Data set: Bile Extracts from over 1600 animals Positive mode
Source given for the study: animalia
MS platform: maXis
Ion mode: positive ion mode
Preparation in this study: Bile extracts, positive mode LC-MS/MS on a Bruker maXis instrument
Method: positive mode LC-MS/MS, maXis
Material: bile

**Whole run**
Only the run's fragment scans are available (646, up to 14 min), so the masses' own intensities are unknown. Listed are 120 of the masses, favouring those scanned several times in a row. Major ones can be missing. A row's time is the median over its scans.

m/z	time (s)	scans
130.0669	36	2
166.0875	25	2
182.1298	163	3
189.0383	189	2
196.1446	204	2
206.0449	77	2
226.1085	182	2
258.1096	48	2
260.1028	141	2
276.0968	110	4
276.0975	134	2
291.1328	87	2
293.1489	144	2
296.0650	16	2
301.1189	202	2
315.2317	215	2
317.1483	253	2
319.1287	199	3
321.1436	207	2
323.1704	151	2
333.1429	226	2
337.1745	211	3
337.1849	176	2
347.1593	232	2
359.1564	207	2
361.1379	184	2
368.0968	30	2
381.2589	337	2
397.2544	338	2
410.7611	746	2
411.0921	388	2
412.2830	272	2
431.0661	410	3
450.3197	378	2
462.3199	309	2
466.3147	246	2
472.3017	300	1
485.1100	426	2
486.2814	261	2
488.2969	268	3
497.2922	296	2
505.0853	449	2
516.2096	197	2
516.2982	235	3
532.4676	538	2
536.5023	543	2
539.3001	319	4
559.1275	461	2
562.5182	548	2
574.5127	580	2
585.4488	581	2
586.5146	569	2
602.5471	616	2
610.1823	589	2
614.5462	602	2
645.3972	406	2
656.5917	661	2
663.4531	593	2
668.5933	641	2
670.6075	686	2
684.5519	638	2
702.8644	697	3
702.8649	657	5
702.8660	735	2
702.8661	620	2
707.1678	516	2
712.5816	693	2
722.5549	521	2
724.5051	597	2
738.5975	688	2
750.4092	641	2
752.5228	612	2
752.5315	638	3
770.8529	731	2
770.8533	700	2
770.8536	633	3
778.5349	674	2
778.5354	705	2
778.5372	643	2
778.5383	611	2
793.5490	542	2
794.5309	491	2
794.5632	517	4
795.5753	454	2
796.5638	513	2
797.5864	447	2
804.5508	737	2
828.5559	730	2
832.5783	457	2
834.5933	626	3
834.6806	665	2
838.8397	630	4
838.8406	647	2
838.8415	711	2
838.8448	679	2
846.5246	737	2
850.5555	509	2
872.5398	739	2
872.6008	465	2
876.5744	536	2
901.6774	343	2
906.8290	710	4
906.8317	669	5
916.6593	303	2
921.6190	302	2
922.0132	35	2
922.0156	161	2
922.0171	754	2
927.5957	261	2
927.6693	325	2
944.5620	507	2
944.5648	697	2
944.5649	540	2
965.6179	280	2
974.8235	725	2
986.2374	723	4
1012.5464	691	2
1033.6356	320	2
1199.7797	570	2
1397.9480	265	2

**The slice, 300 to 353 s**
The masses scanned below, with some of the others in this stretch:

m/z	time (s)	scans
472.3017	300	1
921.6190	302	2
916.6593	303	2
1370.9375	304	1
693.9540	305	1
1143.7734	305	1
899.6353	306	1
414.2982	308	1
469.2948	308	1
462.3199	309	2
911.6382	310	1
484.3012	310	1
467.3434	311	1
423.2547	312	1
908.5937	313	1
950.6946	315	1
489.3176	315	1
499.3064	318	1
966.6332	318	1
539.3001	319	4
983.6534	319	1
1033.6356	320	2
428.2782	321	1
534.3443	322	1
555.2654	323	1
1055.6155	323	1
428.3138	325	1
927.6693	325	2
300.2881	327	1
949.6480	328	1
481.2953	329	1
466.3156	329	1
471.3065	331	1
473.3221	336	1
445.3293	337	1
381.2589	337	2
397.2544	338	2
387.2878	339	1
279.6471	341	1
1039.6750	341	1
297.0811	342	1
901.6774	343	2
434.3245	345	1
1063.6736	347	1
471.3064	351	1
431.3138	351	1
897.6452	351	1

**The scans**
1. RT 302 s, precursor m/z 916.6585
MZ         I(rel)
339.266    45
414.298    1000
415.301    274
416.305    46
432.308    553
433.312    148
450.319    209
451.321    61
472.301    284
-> Ion formula C52H90N3O10+; adduct and structure open. This ion alone may not settle the call. (p = 0.97)

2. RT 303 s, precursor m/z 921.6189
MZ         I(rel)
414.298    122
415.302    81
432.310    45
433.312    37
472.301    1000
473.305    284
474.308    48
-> Ion formula C52H86N2NaO10+; adduct and structure open. (p = 0.99) Likely class: Steroids and steroid derivatives.

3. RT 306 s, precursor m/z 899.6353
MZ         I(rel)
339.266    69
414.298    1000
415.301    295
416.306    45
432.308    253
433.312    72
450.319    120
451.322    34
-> Ion formula C52H87N2O10+; adduct and structure open. This scan alone may not settle the call. (p = 0.95).
Chance of each structure for C26H43NO5 [2M+H]+:
glycodeoxycholic acid, CC(CCC(=O)NCC(=O)O)C1CCC2C3CCC4CC(O)CCC4(C)C3CC(O)C12C 0.29
Glycoursodeoxycholic acid, CC(CCC(=O)NCC(=O)O)C1CCC2C3C(O)CC4CC(O)CCC4(C)C3CCC12C 0.24
Glycohyodeoxycholic acid, CC(CCC(=O)NCC(=O)O)C1CCC2C3CC(O)C4CC(O)CCC4(C)C3CCC12C 0.03
not listed 0.44

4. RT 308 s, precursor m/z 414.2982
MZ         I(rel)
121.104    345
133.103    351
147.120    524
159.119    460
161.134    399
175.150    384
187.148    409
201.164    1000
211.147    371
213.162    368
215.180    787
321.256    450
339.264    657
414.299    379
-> Ion formula C26H40NO3+; adduct and structure open. (p = 1.00).
Peak assignments:
133.103: C10H13+
161.134: C12H17+
175.150: C13H19+
187.148: C14H19+
201.164: C15H21+
211.147: C16H19+
213.162: C16H21+
215.180: C16H23+ (loss of C10H17NO3)
321.256: C24H33+ (loss of C2H7NO3)
414.299: C26H40NO3+ (precursor)

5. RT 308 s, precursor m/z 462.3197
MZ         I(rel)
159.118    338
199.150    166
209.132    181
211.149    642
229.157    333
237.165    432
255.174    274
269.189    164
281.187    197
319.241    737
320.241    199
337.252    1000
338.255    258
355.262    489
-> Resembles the [M+H]+ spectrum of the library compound (CC(CCC(=O)N(C)CC(=O)O)C1CCC2C3C(O)CC4CC(O)CCC4(C)C3CCC12C, m/z 464.3370); the precursor differs by -H2. 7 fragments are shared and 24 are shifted. Formula C27H43NO5, [M+H]+. Treat the relationship as a lead only.
Peak assignments:
159.118: C12H15+
199.150: C15H19+
209.132: C16H17+
211.149: C16H19+
229.157: C16H21O+
237.165: C18H21+
255.174: C18H23O+
319.241: C24H31+
337.252: C24H33O+
355.262: C24H35O2+ (loss of C3H9NO3)

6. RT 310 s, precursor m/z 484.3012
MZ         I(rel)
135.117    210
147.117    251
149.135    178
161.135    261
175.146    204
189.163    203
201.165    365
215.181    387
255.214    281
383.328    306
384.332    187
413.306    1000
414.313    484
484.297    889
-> Appears at about the same time as scan 5, and together they fit one molecule, C27H43NO5, as [M+H]+ there and [M+Na]+ here. From this scan alone: Fragments with one fitting formula: 147.117 C11H15+.

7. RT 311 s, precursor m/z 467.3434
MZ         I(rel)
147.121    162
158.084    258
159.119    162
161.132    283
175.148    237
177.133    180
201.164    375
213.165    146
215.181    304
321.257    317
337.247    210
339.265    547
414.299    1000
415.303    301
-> Likely formula C26H43NO5 ([M+NH4]+, ion C26H47N2O5+). (p = 0.97).
Chance of each structure for C26H43NO5 [M+NH4]+:
glycodeoxycholic acid, CC(CCC(=O)NCC(=O)O)C1CCC2C3CCC4CC(O)CCC4(C)C3CC(O)C12C 0.19
Glycoursodeoxycholic acid, CC(CCC(=O)NCC(=O)O)C1CCC2C3C(O)CC4CC(O)CCC4(C)C3CCC12C 0.07
Glycohyodeoxycholic acid, CC(CCC(=O)NCC(=O)O)C1CCC2C3CC(O)C4CC(O)CCC4(C)C3CCC12C 0.04
not listed 0.70
Peak assignments:
159.119: C12H15+
161.132: C12H17+
175.148: C13H19+
201.164: C15H21+
213.165: C16H21+
215.181: C16H23+
337.247: C19H33N2O3+ (loss of C7H14O2)
339.265: C19H35N2O3+ (loss of C7H12O2)
414.299: C26H40NO3+ (loss of 2 H2O + NH3)

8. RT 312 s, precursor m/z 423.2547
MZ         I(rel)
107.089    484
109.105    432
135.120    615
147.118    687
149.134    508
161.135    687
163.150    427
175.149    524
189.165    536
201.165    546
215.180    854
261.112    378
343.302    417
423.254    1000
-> Likely formula C24H42O6S ([M+H-2H2O]+, ion C24H39O4S+). (p = 0.75).
Chance of each structure:
CC(CCCOS(=O)(=O)O)C1CCC2C3C(O)CC4CC(O)CCC4(C)C3CCC12C as [M+H-2H2O]+ 0.26
CC(CCCOS(=O)(=O)O)C1CCC2C3CC=C4CC(O)CCC4(C)C3CCC12C as [M+H-H2O]+ 0.08
CC(CCCOS(=O)(=O)O)C1CCC2C3CC(O)C4CC(O)CCC4(C)C3CCC12C as [M+H-2H2O]+ (in silico) 0.03
not listed 0.63
Peak assignments:
147.118: C11H15+
161.135: C9H21S+
163.150: C12H19+
175.149: C13H19+
189.165: C14H21+
201.165: C15H21+
215.180: C16H23+
261.112: C15H17O4+
343.302: C24H39O+ (loss of SO3)
423.254: C24H39O4S+ (precursor)

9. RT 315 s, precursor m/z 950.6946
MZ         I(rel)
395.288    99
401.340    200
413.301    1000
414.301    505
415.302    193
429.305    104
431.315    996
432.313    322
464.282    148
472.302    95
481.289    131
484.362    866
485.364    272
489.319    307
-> Ion formula C54H96NO12+; adduct and structure open. This ion alone may not settle the call. (p = 0.94).
Peak assignments:
401.340: C27H45O2+
414.301: C26H40NO3+
431.315: C27H43O4+
432.313: C26H42NO4+
472.302: C35H38N+
481.289: C37H37+

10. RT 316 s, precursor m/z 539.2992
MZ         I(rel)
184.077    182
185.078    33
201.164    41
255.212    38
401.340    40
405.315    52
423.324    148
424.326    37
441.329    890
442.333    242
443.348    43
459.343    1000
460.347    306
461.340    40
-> Likely formula C27H48O7S ([M+Na]+, ion C27H48NaO7S+). Much of the strong signal is not assigned to this ion.

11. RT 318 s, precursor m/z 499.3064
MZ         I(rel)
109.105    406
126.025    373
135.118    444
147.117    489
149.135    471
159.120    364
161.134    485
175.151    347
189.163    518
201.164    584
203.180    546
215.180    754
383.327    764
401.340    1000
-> Ion formula C27H47O6S+; adduct and structure open. (p = 0.95).
Peak assignments:
135.118: C10H15+
147.117: C11H15+
159.120: C9H19S+
161.134: C12H17+
175.151: C10H23S+
189.163: C14H21+
201.164: C15H21+
203.180: C15H23+
215.180: C16H23+
401.340: C27H45O2+ (loss of H2O4S)

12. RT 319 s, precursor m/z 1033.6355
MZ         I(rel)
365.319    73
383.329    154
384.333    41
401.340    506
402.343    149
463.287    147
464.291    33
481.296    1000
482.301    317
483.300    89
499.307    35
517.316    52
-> Tentative composition C54H97O14S2+. (p = 0.83). Likely class: Steroids and steroid derivatives.
Peak assignments:
365.319: C27H41+
383.329: C27H43O+
401.340: C27H45O2+

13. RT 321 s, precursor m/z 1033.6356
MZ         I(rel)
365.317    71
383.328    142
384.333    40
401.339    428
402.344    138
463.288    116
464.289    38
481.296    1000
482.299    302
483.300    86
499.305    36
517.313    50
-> Tentative composition C54H97O14S2+. (p = 0.83).
Peak assignments:
383.328: C27H43O+
401.339: C27H45O2+

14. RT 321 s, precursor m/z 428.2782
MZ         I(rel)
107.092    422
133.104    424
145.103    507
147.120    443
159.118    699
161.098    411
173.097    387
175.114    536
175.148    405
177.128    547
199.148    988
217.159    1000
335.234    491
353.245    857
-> Ion formula C26H38NO4+; adduct and structure open. (p = 0.94).
Chance of each structure:
CC(CCC(=O)NCC(=O)O)C1CCC2C3C=CC4=CC(=O)CCC4(C)C3CCC12C as [M+H]+ (in silico) 0.09
CC(CCC(=O)NCC(=O)O)C1CCC2C3C(O)C(O)C4CC(=O)CCC4(C)C3CCC12C as [M+H-2H2O]+ (in silico) 0.03
not listed 0.88
Peak assignments:
145.103: C11H13+
159.118: C12H15+
173.097: C12H13O+
175.148: C13H19+
177.128: C12H17O+
199.148: C15H19+
217.159: C15H21O+
335.234: C24H31O+ (loss of C2H7NO3)
353.245: C24H33O2+ (loss of C2H5NO2)

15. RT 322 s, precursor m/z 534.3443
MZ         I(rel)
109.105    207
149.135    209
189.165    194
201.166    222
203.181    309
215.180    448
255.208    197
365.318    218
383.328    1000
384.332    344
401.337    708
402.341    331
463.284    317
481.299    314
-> Appears at about the same time as scan 10, and together they fit one molecule, C27H48O7S, as [M+Na]+ there and [M+NH4]+ here. So this ion is probably C27H52NO7S+.
Peak assignments:
189.165: C14H21+
201.166: C12H25S+
203.181: C15H23+
215.180: C16H23+
481.299: C27H45O5S+ (loss of 2 H2O + NH3)

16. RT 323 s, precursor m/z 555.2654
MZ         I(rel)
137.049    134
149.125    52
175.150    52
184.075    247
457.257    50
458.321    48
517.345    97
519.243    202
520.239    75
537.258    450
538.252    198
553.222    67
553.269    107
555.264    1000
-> Neutral losses: H2O to 537.258, 2 H2O to 519.243.

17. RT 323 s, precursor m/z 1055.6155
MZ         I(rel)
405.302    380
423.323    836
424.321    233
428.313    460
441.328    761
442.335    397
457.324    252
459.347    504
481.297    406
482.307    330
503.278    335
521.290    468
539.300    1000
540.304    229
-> Comes out with scan 10, and together they fit one molecule, C27H48O7S, as [M+Na]+ there and [2M+Na]+ here. The ion is then C54H96NaO14S2+.

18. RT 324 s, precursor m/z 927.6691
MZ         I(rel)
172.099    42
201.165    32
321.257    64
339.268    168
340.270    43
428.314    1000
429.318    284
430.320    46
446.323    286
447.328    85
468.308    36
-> Ion formula C54H91N2O10+; adduct and structure open. (p = 0.99).
Chance of each structure for C27H45NO5 [2M+H]+:
COC(=O)CNC(=O)CCC(C)C1CCC2C3C(O)CC4CC(O)CCC4(C)C3CCC12C 0.13
Sarcoursodeoxycholic acid, CC(CCC(=O)N(C)CC(=O)O)C1CCC2C3C(O)CC4CC(O)CCC4(C)C3CCC12C 0.10
Ala-HDCA, CC(NC(=O)CCC(C)C1CCC2C3CC(O)C4CC(O)CCC4(C)C3CCC12C)C(=O)O (in silico) 0.07
Alanine conjugated chenodeoxycholic acid, CC(NC(=O)CCC(C)C1CCC2C3C(O)CC4CC(O)CCC4(C)C3CCC12C)C(=O)O 0.05
not listed 0.65
Peak assignments:
172.099: C8H14NO3+

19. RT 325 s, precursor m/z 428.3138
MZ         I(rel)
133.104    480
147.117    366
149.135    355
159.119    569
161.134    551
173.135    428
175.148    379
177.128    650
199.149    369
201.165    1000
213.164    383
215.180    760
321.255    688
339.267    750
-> Ion formula C27H42NO3+; adduct and structure open. (p = 1.00).
Peak assignments:
147.117: C11H15+
161.134: C12H17+
175.148: C13H19+
177.128: C12H17O+
199.149: C15H19+
201.165: C15H21+
213.164: C16H21+
215.180: C16H23+
339.267: C24H35O+ (loss of C3H7NO2)

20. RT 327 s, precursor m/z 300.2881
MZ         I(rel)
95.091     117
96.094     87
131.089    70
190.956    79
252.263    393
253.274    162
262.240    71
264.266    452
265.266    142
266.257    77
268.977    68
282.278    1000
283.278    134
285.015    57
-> Likely formula C18H37NO2 ([M+H]+, ion C18H38NO2+).

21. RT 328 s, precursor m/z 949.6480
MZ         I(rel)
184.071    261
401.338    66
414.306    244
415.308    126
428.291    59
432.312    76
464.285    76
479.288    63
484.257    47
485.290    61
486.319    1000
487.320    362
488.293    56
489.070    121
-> Tentative composition C54H90N2NaO10+. (p = 0.89)

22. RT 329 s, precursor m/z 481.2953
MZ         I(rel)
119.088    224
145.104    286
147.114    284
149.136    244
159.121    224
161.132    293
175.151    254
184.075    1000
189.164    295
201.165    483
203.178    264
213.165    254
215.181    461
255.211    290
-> Candidate ion formulas, none certain: C27H45O5S+ 0.30. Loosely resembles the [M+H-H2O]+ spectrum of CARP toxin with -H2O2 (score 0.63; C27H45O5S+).

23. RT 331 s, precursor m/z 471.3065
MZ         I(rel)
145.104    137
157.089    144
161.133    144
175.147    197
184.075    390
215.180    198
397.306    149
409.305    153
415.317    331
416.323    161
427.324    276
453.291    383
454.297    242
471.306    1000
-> Neutral losses: C2H2O3 to 397.306. Fragments with one fitting formula: 161.133 C12H17+.

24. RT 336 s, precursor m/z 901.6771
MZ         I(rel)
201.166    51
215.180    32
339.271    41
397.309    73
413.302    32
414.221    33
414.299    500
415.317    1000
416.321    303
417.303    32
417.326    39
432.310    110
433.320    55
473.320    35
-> Tentative composition C54H93O10+.

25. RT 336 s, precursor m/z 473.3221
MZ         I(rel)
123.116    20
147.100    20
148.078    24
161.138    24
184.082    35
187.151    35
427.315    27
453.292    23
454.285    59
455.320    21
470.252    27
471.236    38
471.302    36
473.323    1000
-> Tentative composition C27H46NaO5+. This scan alone may not settle the call.

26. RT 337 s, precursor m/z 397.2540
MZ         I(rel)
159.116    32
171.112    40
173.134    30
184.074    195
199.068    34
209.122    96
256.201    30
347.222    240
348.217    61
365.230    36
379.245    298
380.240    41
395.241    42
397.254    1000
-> Neutral losses: H2O to 379.245, CH4O to 365.230.

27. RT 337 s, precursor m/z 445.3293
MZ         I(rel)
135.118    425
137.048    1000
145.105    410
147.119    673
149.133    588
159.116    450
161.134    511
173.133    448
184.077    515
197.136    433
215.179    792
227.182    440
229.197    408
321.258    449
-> Fragments with one fitting formula: 173.133 C13H17+, 149.133 C11H17+, 135.118 C10H15+.

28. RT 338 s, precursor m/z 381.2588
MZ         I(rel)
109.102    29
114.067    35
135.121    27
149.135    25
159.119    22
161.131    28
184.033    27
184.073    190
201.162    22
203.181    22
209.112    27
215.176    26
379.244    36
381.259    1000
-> Fragments with one fitting formula: 109.102 C8H13+.

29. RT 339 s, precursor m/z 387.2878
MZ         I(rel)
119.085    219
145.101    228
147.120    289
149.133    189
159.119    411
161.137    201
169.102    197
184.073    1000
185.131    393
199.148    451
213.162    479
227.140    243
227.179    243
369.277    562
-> Neutral losses: H2O to 369.277. Fragments with one fitting formula: 149.133 C11H17+.

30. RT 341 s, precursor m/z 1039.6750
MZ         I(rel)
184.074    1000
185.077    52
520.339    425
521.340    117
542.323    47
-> Tentative composition C52H101N2O14P2+. (p = 0.78). Likely class: Glycerophospholipids.
Peak assignments:
184.074: C5H15NO4P+

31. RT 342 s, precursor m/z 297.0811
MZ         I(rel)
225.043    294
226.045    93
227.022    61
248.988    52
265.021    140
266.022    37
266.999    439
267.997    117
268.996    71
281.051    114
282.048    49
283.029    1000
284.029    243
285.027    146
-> Likely siloxane background ion. This scan alone may not settle the call. (p = 0.93)

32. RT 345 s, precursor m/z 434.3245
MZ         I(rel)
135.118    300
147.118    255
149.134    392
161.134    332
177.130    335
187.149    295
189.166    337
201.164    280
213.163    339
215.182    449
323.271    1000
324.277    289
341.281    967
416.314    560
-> Ion formula C26H44NO4+; adduct and structure open. This ion alone may not settle the call. (p = 0.98).
Peak assignments:
135.118: C10H15+
147.118: C11H15+
161.134: C12H17+
187.149: C14H19+
189.166: C14H21+
201.164: C15H21+
213.163: C16H21+
323.271: C24H35+
416.314: C26H42NO3+ (loss of H2O)

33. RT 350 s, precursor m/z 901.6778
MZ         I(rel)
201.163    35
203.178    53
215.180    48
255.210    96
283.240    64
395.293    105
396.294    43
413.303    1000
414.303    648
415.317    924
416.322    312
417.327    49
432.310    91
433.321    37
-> Ion formula C54H93O10+; adduct and structure open. This ion alone may not settle the call.

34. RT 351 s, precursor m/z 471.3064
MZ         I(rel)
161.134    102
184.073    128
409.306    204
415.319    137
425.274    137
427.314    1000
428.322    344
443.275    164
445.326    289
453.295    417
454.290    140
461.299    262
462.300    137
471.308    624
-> Tentative composition C27H44NaO5+.

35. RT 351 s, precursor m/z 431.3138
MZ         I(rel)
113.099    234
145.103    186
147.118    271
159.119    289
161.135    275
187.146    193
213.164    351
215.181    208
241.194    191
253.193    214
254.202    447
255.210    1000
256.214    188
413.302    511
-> Ion formula C27H43O4+; adduct and structure open. (p = 1.00).
Peak assignments:
145.103: C11H13+
147.118: C11H15+
213.164: C16H21+
215.181: C16H23+
241.194: C18H25+ (loss of C9H18O4)
253.193: C19H25+ (loss of C8H18O4)
255.210: C19H27+ (loss of C8H16O4)
413.302: C27H41O3+ (loss of H2O)

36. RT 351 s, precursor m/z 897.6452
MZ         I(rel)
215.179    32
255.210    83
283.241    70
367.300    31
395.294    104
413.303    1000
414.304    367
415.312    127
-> Likely formula C27H44O5 ([2M+H]+, ion C54H89O10+). This ion alone may not settle the call. (p = 0.81).
Peak assignments:
255.210: C19H27+
283.241: C21H31+
395.294: C27H39O2+
413.303: C27H41O3+

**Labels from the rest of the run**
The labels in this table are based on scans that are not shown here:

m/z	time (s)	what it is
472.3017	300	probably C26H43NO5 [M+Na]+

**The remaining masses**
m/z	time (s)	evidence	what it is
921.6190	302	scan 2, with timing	probably [2M+Na]+ of the molecule that gives 472.3017 (C26H43NO5)
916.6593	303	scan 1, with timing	probably [2M+NH4]+ of the molecule that gives 472.3017 (C26H43NO5)
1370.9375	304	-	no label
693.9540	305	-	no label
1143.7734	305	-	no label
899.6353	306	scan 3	probably C52H87N2O10+
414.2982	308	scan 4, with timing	probably [M+H-2H2O]+ of the molecule that gives 467.3434 (C26H43NO5)
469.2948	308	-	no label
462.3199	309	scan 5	probably C27H43NO5 [M+H]+
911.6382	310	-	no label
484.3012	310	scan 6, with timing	probably [M+Na]+ of the molecule that gives 462.3199 (C27H43NO5)
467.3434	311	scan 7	probably C26H43NO5 [M+NH4]+
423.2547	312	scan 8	probably C24H42O6S [M+H-2H2O]+
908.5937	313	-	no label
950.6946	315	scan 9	probably C54H96NO12+
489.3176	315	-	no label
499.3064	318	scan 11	C27H47O6S+
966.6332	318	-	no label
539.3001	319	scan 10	probably C27H48O7S [M+Na]+ (the spectrum may be mixed)
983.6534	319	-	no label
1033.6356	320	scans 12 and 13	tentatively C54H97O14S2+
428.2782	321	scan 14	C26H38NO4+
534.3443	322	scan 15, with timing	probably [M+NH4]+ of the molecule that gives 539.3001 (C27H48O7S)
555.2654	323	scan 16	no label
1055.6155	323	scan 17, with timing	probably [2M+Na]+ of the molecule that gives 539.3001 (C27H48O7S)
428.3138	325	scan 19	C27H42NO3+
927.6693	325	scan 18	C54H91N2O10+
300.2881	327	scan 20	probably C18H37NO2 [M+H]+
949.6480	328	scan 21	tentatively C54H90N2NaO10+
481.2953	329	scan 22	no label
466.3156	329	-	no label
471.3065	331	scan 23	no label
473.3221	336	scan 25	tentatively C27H46NaO5+
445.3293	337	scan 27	no label
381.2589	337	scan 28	no label
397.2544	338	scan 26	no label
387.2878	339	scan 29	no label
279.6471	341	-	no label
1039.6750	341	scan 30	tentatively C52H101N2O14P2+
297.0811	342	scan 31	probably a siloxane background ion
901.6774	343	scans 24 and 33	tentatively C54H93O10+
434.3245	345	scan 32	probably C26H44NO4+
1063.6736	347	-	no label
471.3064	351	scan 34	tentatively C27H44NaO5+
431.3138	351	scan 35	C27H43O4+
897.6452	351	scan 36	probably C27H44O5 [2M+H]+

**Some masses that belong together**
- At 300 s, 3 masses probably come from one molecule, C26H43NO5: 472.3017 [M+Na]+, 921.6190 [2M+Na]+ and 916.6593 [2M+NH4]+.
- At 309 s, 2 masses probably come from one molecule, C27H43NO5: 462.3199 [M+H]+ and 484.3012 [M+Na]+.
- At 311 s, 2 masses probably come from one molecule, C26H43NO5: 467.3434 [M+NH4]+ and 414.2982 [M+H-2H2O]+.
- At 319 s, 3 masses probably come from one molecule, C27H48O7S: 539.3001 [M+Na]+, 534.3443 [M+NH4]+ and 1055.6155 [2M+Na]+.